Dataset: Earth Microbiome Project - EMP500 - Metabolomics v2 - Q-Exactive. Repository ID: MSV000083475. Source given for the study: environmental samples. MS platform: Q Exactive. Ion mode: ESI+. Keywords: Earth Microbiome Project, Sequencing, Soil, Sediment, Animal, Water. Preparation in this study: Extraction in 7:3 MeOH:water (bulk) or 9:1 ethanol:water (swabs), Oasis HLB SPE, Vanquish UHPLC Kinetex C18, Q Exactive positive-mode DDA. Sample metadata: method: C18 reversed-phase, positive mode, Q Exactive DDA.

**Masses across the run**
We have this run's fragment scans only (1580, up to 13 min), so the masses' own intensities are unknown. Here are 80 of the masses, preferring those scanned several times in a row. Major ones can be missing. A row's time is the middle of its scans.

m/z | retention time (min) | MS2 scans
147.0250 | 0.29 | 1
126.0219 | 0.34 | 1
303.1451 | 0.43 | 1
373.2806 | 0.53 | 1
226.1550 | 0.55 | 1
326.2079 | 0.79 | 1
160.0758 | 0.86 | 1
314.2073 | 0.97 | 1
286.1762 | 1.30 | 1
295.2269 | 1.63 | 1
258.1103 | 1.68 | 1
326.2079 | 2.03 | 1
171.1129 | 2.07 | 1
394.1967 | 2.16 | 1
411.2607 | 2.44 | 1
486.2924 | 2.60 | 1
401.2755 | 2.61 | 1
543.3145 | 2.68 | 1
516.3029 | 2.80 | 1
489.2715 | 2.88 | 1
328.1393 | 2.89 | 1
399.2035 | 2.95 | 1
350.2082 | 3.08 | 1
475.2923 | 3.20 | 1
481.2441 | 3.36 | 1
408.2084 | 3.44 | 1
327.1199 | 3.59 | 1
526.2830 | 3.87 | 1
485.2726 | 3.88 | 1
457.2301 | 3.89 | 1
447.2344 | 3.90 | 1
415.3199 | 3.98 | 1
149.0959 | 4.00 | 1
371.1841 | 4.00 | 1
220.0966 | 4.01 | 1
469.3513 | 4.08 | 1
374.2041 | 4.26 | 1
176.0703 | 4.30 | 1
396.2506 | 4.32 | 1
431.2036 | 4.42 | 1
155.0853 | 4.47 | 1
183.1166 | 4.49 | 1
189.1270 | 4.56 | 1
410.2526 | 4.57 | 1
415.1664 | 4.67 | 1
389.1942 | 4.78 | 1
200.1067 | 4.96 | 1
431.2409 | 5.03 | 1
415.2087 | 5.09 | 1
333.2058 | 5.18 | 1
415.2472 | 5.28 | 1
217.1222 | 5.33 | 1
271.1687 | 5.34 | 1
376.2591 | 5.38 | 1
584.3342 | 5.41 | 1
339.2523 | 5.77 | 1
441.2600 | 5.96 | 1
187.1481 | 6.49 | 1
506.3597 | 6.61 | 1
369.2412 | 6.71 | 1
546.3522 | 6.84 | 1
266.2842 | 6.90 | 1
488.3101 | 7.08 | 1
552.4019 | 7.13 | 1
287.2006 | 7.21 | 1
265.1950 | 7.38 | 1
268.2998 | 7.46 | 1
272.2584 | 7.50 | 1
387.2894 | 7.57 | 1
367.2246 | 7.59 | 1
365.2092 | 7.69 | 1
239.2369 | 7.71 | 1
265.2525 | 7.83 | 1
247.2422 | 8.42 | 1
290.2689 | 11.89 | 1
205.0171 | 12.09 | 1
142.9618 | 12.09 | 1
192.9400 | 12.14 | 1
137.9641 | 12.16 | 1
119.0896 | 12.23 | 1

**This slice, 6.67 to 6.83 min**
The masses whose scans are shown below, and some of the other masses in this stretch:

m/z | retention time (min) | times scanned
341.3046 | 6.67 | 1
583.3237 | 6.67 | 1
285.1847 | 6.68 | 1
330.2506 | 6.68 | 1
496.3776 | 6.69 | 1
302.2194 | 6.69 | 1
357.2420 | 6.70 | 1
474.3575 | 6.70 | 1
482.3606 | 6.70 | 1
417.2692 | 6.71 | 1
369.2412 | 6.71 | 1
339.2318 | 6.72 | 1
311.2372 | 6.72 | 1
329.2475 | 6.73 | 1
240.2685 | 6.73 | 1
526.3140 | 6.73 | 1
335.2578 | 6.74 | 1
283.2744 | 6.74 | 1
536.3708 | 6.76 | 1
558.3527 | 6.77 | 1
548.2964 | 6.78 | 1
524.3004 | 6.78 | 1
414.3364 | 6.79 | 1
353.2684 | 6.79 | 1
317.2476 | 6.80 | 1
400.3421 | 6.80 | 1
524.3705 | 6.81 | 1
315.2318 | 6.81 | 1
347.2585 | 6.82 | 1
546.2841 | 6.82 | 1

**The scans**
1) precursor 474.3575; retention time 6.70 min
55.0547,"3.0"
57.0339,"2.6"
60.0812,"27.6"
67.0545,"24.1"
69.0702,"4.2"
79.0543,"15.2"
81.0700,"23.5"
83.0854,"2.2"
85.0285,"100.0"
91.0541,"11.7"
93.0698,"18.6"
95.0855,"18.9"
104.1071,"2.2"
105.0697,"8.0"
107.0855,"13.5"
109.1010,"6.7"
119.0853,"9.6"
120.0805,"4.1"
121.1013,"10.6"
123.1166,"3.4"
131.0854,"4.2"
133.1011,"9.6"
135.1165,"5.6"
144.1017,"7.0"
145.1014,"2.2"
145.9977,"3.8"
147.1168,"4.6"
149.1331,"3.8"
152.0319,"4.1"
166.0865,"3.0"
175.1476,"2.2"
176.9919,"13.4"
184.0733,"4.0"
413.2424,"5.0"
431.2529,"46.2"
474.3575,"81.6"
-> Composition C29H48NO4+; not identified further. Estimated probability 1.00. Likely class: Fatty Acyls.
Fragment ions:
  60.0812 C3H10N+
  67.0545 C5H7+
  69.0702 C5H9+
  79.0543 C6H7+
  81.0700 C6H9+
  85.0285 C4H5O2+
  91.0541 C7H7+
  93.0698 C7H9+
  95.0855 C7H11+
  105.0697 C8H9+
  107.0855 C8H11+
  109.1010 C8H13+
  119.0853 C9H11+
  120.0805 C8H10N+
  121.1013 C9H13+
  131.0854 C10H11+
  133.1011 C10H13+
  135.1165 C10H15+
  144.1017 C7H14NO2+
  147.1168 C11H15+
  474.3575 precursor

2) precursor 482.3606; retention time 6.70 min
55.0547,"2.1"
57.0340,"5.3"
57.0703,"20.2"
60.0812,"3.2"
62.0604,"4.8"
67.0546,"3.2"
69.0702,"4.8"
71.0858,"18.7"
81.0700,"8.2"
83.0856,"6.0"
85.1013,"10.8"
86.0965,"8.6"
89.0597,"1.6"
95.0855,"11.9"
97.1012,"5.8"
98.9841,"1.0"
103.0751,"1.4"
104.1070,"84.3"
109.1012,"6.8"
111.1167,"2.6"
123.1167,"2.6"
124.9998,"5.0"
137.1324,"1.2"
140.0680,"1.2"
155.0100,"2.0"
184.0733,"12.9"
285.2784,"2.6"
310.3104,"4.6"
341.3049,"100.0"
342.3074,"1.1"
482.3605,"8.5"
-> Tentatively the lipid LPC O-16:0 (C24H52NO6P, [M+H]+). Estimated probability 0.62.
Fragment ions:
  57.0340 C3H5O+
  57.0703 C4H9+
  62.0604 C2H8NO+
  69.0702 C5H9+
  71.0858 C5H11+
  81.0700 C6H9+
  83.0856 C6H11+
  85.1013 C6H13+
  86.0965 C5H12N+
  95.0855 C7H11+
  97.1012 C7H13+
  104.1070 C5H14NO+
  109.1012 C8H13+
  124.9998 C2H6O4P+
  184.0733 C5H15NO4P+
  310.3104 C20H40NO+
  341.3049 C21H41O3+
  482.3605 precursor

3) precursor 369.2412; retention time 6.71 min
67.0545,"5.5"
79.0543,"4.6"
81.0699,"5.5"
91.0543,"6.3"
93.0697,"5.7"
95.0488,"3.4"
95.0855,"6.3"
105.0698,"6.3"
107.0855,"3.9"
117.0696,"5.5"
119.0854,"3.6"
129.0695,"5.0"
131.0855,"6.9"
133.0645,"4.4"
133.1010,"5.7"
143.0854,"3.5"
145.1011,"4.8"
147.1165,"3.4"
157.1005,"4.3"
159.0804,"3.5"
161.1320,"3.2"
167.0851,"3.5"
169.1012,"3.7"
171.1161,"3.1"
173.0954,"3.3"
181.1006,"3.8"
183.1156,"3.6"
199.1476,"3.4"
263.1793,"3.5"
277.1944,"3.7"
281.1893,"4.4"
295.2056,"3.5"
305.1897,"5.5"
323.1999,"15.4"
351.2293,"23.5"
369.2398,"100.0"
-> Mass differences fit C2H6O to 323.1999. Small ions: 169.1012 C13H13+, 161.1320 C12H17+, 157.1005 C12H13+, 147.1165 C11H15+, 145.1011 C11H13+, 143.0854 C11H11+, 133.1010 C10H13+, 131.0855 C10H11+, 129.0695 C10H9+, 119.0854 C9H11+, 117.0696 C9H9+, 107.0855 C8H11+, 105.0698 C8H9+, 95.0855 C7H11+, 95.0488 C6H7O+, 93.0697 C7H9+, 91.0543 C7H7+, 81.0699 C6H9+, 79.0543 C6H7+, 67.0545 C5H7+. No confident formula. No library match.

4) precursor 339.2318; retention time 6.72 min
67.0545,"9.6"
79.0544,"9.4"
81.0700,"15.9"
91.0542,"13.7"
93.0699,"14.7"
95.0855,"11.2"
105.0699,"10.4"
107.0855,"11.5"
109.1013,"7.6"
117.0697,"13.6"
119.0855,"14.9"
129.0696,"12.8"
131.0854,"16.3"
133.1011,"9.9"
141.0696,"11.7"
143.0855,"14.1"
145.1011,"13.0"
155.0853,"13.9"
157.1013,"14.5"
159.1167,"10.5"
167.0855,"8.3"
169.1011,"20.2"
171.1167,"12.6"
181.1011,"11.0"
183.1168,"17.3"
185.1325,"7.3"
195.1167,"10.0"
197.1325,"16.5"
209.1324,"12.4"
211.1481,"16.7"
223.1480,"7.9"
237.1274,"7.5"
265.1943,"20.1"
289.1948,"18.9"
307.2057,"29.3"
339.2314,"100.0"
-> Composition C23H31O2+; not identified further. Estimated probability 1.00.
Fragment ions:
  67.0545 C5H7+
  79.0544 C6H7+
  81.0700 C6H9+
  91.0542 C7H7+
  93.0699 C7H9+
  95.0855 C7H11+
  105.0699 C8H9+
  107.0855 C8H11+
  109.1013 C8H13+
  117.0697 C9H9+
  119.0855 C9H11+
  129.0696 C10H9+
  131.0854 C10H11+
  133.1011 C10H13+
  141.0696 C11H9+
  143.0855 C11H11+
  145.1011 C11H13+
  155.0853 C12H11+
  157.1013 C12H13+
  159.1167 C12H15+
  167.0855 C13H11+
  169.1011 C13H13+
  171.1167 C13H15+
  181.1011 C14H13+
  183.1168 C14H15+
  185.1325 C14H17+
  195.1167 C15H15+
  197.1325 C15H17+
  209.1324 C16H17+
  211.1481 C16H19+
  223.1480 C17H19+
  237.1274 C17H17O+
  265.1943 C20H25+ (loss of C3H6O2)
  289.1948 C22H25+
  307.2057 C22H27O+ (loss of CH4O)
  339.2314 precursor

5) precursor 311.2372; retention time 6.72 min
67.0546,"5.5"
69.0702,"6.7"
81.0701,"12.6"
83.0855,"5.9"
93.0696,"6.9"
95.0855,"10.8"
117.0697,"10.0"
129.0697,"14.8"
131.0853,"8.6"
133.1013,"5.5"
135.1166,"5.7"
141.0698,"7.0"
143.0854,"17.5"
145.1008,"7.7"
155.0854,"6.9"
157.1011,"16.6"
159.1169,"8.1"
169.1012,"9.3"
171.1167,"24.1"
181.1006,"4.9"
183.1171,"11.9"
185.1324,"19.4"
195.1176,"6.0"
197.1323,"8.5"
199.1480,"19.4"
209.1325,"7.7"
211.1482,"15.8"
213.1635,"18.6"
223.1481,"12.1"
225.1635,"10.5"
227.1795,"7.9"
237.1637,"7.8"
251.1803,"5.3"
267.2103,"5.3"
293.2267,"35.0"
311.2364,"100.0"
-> Composition C22H31O+; not identified further. Estimated probability 0.99.
Fragment ions:
  67.0546 C5H7+
  69.0702 C5H9+
  81.0701 C6H9+
  83.0855 C6H11+
  93.0696 C7H9+
  95.0855 C7H11+
  117.0697 C9H9+
  129.0697 C10H9+
  131.0853 C10H11+
  133.1013 C10H13+
  135.1166 C10H15+
  141.0698 C11H9+
  143.0854 C11H11+
  145.1008 C11H13+
  155.0854 C12H11+
  157.1011 C12H13+
  159.1169 C12H15+
  169.1012 C13H13+
  171.1167 C13H15+
  181.1006 C14H13+
  183.1171 C14H15+
  185.1324 C14H17+
  195.1176 C15H15+
  197.1323 C15H17+
  199.1480 C15H19+
  209.1325 C16H17+
  211.1482 C16H19+
  213.1635 C16H21+ (loss of C6H10O)
  223.1481 C17H19+ (loss of C5H12O)
  225.1635 C17H21+ (loss of C5H10O)
  227.1795 C17H23+ (loss of C5H8O)
  237.1637 C18H21+ (loss of C4H10O)
  251.1803 C19H23+ (loss of C3H8O)
  267.2103 C20H27+ (loss of C2H4O)
  293.2267 C22H29+ (loss of H2O)
  311.2364 precursor

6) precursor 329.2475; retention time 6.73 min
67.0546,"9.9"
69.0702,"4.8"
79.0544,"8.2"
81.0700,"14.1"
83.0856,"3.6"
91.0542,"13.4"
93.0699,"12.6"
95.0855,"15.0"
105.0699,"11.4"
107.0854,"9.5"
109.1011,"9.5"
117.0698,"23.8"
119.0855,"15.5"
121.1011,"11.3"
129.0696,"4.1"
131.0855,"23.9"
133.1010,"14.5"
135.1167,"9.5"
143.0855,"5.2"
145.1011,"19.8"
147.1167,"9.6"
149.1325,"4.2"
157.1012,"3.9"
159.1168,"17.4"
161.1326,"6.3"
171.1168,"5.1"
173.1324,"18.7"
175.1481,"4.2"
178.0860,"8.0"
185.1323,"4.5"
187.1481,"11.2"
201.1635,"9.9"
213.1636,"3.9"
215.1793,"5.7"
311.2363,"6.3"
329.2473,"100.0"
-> Composition C22H33O2+; not identified further. Estimated probability 1.00.
Fragment ions:
  67.0546 C5H7+
  69.0702 C5H9+
  79.0544 C6H7+
  81.0700 C6H9+
  83.0856 C6H11+
  91.0542 C7H7+
  93.0699 C7H9+
  95.0855 C7H11+
  105.0699 C8H9+
  107.0854 C8H11+
  109.1011 C8H13+
  117.0698 C9H9+
  119.0855 C9H11+
  121.1011 C9H13+
  129.0696 C10H9+
  131.0855 C10H11+
  133.1010 C10H13+
  135.1167 C10H15+
  143.0855 C11H11+
  145.1011 C11H13+
  147.1167 C11H15+
  149.1325 C11H17+
  157.1012 C12H13+
  159.1168 C12H15+
  161.1326 C12H17+
  171.1168 C13H15+
  173.1324 C13H17+
  175.1481 C13H19+
  185.1323 C14H17+
  187.1481 C14H19+
  201.1635 C15H21+
  213.1636 C16H21+
  215.1793 C16H23+
  311.2363 C22H31O+ (loss of H2O)
  329.2473 precursor

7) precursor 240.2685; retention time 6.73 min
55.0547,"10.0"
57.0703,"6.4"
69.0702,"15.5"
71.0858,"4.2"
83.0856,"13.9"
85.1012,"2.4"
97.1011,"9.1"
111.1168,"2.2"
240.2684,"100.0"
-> Composition C16H34N+; not identified further. Estimated probability 1.00.
Fragment ions:
  55.0547 C4H7+
  57.0703 C4H9+
  69.0702 C5H9+
  71.0858 C5H11+
  83.0856 C6H11+
  85.1012 C6H13+
  97.1011 C7H13+
  111.1168 C8H15+
  240.2684 precursor

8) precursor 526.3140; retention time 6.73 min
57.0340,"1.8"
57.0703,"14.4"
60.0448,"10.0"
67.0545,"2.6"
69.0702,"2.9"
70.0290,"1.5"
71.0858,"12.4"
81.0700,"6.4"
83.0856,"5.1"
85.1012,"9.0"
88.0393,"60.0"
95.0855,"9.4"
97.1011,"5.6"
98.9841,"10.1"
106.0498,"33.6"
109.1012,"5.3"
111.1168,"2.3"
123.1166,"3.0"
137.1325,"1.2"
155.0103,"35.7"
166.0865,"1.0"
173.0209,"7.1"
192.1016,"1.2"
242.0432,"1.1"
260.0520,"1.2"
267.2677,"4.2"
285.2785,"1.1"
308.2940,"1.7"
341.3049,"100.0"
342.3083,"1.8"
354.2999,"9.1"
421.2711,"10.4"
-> Tentatively the lipid LPS 18:0 (C24H48NO9P, [M+H]+). Estimated probability 0.70.
Fragment ions:
  57.0703 C4H9+
  60.0448 C2H6NO+
  71.0858 C5H11+
  81.0700 C6H9+
  83.0856 C6H11+
  85.1012 C6H13+
  88.0393 C3H6NO2+
  95.0855 C7H11+
  97.1011 C7H13+
  98.9841 H4O4P+
  106.0498 C3H8NO3+
  109.1012 C8H13+
  155.0103 C3H8O5P+
  173.0209 C3H10O6P+
  267.2677 C18H35O+
  341.3049 C21H41O3+
  354.2999 C21H40NO3+
  421.2711 C21H42O6P+

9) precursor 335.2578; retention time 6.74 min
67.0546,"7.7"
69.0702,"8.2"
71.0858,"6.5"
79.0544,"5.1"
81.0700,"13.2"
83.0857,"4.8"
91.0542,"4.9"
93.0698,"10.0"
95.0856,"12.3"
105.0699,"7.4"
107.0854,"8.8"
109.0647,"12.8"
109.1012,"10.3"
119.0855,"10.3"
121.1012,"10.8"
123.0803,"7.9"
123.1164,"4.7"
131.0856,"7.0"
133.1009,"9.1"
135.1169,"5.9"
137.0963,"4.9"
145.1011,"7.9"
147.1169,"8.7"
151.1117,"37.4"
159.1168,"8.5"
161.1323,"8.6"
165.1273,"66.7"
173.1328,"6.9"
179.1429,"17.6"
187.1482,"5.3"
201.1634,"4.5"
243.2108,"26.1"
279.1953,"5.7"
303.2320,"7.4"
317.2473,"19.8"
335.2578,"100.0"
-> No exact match. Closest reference: FA 18:4 ([M+H]+ 277.2162), shifted by +58.0419 (+C3H6O). 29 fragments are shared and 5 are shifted. So [M+H]+ of C21H34O3. The formula is firmer than the structure.
Fragment ions:
  67.0546 C5H7+
  69.0702 C5H9+
  71.0858 C5H11+
  79.0544 C6H7+
  81.0700 C6H9+
  83.0857 C6H11+
  91.0542 C7H7+
  93.0698 C7H9+
  95.0856 C7H11+
  105.0699 C8H9+
  107.0854 C8H11+
  109.0647 C7H9O+
  109.1012 C8H13+
  119.0855 C9H11+
  121.1012 C9H13+
  123.0803 C8H11O+
  123.1164 C9H15+
  131.0856 C10H11+
  133.1009 C10H13+
  135.1169 C10H15+
  137.0963 C9H13O+
  145.1011 C11H13+
  147.1169 C11H15+
  151.1117 C10H15O+
  161.1323 C12H17+
  165.1273 C11H17O+
  179.1429 C12H19O+
  279.1953 C17H27O3+ (loss of C4H8)
  317.2473 C21H33O2+ (loss of H2O)
  335.2578 precursor

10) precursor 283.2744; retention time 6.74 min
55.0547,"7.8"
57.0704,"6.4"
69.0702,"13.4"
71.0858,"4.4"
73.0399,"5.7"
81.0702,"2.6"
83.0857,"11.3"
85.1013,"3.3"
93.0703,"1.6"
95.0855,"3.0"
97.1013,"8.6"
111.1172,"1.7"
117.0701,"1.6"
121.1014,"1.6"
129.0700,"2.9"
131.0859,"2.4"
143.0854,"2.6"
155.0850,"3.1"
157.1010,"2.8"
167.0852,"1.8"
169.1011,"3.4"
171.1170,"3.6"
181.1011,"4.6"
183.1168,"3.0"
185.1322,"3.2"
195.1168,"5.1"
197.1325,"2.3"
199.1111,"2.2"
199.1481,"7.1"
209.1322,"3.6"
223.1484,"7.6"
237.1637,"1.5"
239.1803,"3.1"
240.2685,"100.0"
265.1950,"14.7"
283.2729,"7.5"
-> C17H35N2O+; most likely C17H34N2O as [M+H]+. No structure assigned. Estimated probability 0.77.
Fragment ions:
  55.0547 C4H7+
  57.0704 C4H9+
  69.0702 C5H9+
  71.0858 C5H11+
  73.0399 C2H5N2O+
  83.0857 C6H11+
  97.1013 C7H13+
  240.2685 C16H34N+ (loss of HNCO)
  283.2729 precursor

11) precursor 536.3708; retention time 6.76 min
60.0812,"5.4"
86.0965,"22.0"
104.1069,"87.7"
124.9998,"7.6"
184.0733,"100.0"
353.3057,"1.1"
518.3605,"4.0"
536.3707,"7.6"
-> Lipid: LPC 19:1 (C27H54NO7P, [M+H]+).
Fragment ions:
  60.0812 C3H10N+
  86.0965 C5H12N+
  104.1069 C5H14NO+
  124.9998 C2H6O4P+
  184.0733 C5H15NO4P+
  518.3605 C27H53NO6P+ (loss of H2O)
  536.3707 precursor

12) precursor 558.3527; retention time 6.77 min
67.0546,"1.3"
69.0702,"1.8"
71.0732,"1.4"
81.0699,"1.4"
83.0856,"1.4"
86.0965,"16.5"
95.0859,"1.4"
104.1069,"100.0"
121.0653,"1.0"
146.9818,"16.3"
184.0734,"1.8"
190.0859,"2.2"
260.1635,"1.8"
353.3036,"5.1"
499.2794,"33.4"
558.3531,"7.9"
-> Appears at about the same time as scan 11, and together they fit one molecule, C27H54NO7P, as [M+H]+ there and [M+Na]+ here. Tentatively the lipid LPC 19:1 (C27H54NO7P, [M+Na]+). Estimated probability 0.51.
Fragment ions:
  86.0965 C5H12N+
  104.1069 C5H14NO+
  146.9818 C2H5NaO4P+
  499.2794 C24H45NaO7P+ (loss of C3H9N)
  558.3531 precursor

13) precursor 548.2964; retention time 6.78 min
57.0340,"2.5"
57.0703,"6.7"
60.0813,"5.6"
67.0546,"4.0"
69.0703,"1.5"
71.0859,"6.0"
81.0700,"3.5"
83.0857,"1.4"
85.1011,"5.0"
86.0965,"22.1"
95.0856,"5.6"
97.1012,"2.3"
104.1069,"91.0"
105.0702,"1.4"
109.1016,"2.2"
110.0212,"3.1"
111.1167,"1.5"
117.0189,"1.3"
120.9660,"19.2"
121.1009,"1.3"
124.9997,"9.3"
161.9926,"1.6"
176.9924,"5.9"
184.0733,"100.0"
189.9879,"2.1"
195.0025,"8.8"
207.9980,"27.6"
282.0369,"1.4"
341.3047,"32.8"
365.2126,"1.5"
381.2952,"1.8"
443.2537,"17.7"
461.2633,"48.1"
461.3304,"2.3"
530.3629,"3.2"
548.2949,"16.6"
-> Comes out with scan 8, and together they fit one molecule, C24H48NO9P, as [M+H]+ there and [M+Na]+ here. The ion is then C24H48NNaO9P+.
Fragment ions:
  57.0703 C4H9+
  60.0813 C3H10N+
  71.0859 C5H11+
  85.1011 C6H13+
  86.0965 C5H12N+
  95.0856 C7H11+
  104.1069 C5H14NO+
  176.9924 C3H7NaO5P+
  195.0025 C3H9NaO6P+
  207.9980 C3H8NNaO6P+
  341.3047 C21H41O3+
  443.2537 C21H41NaO6P+
  461.2633 C21H43NaO7P+ (loss of C3H5NO2)
  548.2949 precursor

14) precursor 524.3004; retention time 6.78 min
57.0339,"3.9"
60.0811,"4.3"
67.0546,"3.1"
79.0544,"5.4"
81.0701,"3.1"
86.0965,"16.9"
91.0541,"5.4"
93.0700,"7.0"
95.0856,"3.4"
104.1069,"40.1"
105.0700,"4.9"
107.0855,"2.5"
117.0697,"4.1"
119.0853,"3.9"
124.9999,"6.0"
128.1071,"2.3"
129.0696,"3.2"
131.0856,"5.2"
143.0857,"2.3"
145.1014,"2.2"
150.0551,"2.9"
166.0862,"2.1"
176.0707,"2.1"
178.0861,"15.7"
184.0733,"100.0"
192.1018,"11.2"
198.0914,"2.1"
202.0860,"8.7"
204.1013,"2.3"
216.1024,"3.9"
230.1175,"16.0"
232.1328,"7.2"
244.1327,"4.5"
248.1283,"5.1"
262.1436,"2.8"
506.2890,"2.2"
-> Precursor ion composition C31H42NO6+; no structure assigned.
Fragment ions:
  60.0811 C3H10N+
  79.0544 C6H7+
  86.0965 C5H12N+
  91.0541 C7H7+
  93.0700 C7H9+
  104.1069 C5H14NO+
  105.0700 C8H9+
  117.0697 C9H9+
  131.0856 C10H11+
  178.0861 C10H12NO2+
  192.1018 C11H14NO2+
  202.0860 C12H12NO2+
  230.1175 C14H16NO2+
  232.1328 C14H18NO2+
  244.1327 C15H18NO2+
  248.1283 C14H18NO3+

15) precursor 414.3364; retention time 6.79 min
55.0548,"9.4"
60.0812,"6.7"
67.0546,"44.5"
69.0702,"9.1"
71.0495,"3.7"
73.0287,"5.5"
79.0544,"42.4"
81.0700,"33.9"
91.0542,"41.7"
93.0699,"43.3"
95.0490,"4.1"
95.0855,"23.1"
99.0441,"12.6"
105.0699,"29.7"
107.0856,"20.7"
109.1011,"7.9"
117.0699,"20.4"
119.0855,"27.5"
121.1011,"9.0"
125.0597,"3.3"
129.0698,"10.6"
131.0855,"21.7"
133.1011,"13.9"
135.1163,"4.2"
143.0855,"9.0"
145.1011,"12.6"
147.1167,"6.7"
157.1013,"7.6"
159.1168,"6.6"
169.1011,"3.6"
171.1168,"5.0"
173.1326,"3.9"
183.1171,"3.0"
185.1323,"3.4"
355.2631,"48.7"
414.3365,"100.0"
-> Likely the lipid FA 22:6 ester of choline (C27H44NO2, [M]+). Estimated probability 0.75.
Fragment ions:
  55.0548 C4H7+
  60.0812 C3H10N+
  67.0546 C5H7+
  69.0702 C5H9+
  71.0495 C4H7O+
  73.0287 C3H5O2+
  79.0544 C6H7+
  81.0700 C6H9+
  91.0542 C7H7+
  93.0699 C7H9+
  95.0490 C6H7O+
  95.0855 C7H11+
  99.0441 C5H7O2+
  105.0699 C8H9+
  107.0856 C8H11+
  109.1011 C8H13+
  117.0699 C9H9+
  119.0855 C9H11+
  121.1011 C9H13+
  125.0597 C7H9O2+
  129.0698 C10H9+
  131.0855 C10H11+
  133.1011 C10H13+
  135.1163 C10H15+
  143.0855 C11H11+
  145.1011 C11H13+
  147.1167 C11H15+
  157.1013 C12H13+
  159.1168 C12H15+
  169.1011 C13H13+
  171.1168 C13H15+
  173.1326 C13H17+
  183.1171 C14H15+
  185.1323 C14H17+
  355.2631 C24H35O2+ (loss of C3H9N)
  414.3365 precursor

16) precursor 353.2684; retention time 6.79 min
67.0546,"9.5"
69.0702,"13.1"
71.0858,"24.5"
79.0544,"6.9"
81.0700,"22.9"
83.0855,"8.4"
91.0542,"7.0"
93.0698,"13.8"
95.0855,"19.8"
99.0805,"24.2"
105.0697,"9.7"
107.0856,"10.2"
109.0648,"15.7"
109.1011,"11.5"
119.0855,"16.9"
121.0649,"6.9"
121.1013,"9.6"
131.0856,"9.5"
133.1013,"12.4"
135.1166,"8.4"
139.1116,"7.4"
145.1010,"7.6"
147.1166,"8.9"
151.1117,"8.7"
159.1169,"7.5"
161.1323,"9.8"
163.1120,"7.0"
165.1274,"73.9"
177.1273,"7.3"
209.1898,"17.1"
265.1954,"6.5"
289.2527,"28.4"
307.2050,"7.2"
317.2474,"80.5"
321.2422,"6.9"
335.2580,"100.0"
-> C21H37O4+; most likely C21H36O4 as [M+H]+. No structure assigned. Estimated probability 0.90.
Fragment ions:
  67.0546 C5H7+
  69.0702 C5H9+
  71.0858 C5H11+
  79.0544 C6H7+
  81.0700 C6H9+
  83.0855 C6H11+
  91.0542 C7H7+
  93.0698 C7H9+
  95.0855 C7H11+
  99.0805 C6H11O+
  105.0697 C8H9+
  107.0856 C8H11+
  109.0648 C7H9O+
  109.1011 C8H13+
  119.0855 C9H11+
  121.0649 C8H9O+
  121.1013 C9H13+
  131.0856 C10H11+
  133.1013 C10H13+
  135.1166 C10H15+
  139.1116 C9H15O+
  145.1010 C11H13+
  147.1166 C11H15+
  151.1117 C10H15O+
  159.1169 C12H15+
  161.1323 C12H17+
  163.1120 C11H15O+
  165.1274 C11H17O+
  177.1273 C12H17O+
  209.1898 C14H25O+
  265.1954 C20H25+
  289.2527 C20H33O+ (loss of CH2O2 + H2O)
  317.2474 C21H33O2+ (loss of 2 H2O)
  321.2422 C20H33O3+ (loss of CH4O)
  335.2580 C21H35O3+ (loss of H2O)

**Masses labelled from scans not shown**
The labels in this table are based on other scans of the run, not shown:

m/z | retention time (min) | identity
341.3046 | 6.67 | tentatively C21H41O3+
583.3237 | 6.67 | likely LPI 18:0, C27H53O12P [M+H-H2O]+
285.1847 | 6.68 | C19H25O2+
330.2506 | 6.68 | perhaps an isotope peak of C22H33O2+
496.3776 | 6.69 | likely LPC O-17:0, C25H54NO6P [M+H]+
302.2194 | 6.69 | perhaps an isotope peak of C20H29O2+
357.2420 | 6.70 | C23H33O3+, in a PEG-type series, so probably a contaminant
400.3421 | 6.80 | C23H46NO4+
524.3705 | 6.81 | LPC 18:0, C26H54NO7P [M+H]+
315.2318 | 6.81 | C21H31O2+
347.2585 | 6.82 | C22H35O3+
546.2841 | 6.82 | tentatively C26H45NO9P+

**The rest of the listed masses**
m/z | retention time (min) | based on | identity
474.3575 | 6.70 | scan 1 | C29H48NO4+
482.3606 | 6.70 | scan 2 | tentatively LPC O-16:0, C24H52NO6P [M+H]+
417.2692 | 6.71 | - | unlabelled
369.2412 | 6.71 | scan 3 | unlabelled
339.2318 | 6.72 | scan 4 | C23H31O2+
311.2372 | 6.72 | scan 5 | C22H31O+
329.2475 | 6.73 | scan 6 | C22H33O2+
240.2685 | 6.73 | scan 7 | C16H34N+
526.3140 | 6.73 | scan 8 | tentatively LPS 18:0, C24H48NO9P [M+H]+
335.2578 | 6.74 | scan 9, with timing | probably [M+H-H2O]+ of the molecule that gives 353.2684 (C21H36O4)
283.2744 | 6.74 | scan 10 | probably C17H34N2O [M+H]+
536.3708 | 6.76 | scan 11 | LPC 19:1, C27H54NO7P [M+H]+
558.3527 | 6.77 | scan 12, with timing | probably [M+Na]+ of the molecule that gives 536.3708 (LPC 19:1)
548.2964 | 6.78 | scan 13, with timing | probably [M+Na]+ of the molecule that gives 526.3140 (tentatively LPS 18:0)
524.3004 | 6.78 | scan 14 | C31H42NO6+
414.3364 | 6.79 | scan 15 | likely FA 22:6 ester of choline, C27H44NO2 [M]+
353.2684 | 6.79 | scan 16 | probably C21H36O4 [M+H]+
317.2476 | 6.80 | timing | probably [M+H-2H2O]+ of the molecule that gives 353.2684 (C21H36O4)

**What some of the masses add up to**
- At 6.73 min, 2 masses probably come from one molecule, tentatively LPS 18:0 (C24H48NO9P): 526.3140 [M+H]+ and 548.2964 [M+Na]+.
- At 6.76 min, 2 masses probably come from one molecule, LPC 19:1 (C27H54NO7P): 536.3708 [M+H]+ and 558.3527 [M+Na]+.
- At 6.79 min, 3 masses probably come from one molecule, C21H36O4: 353.2684 [M+H]+, 335.2578 [M+H-H2O]+ and 317.2476 [M+H-2H2O]+.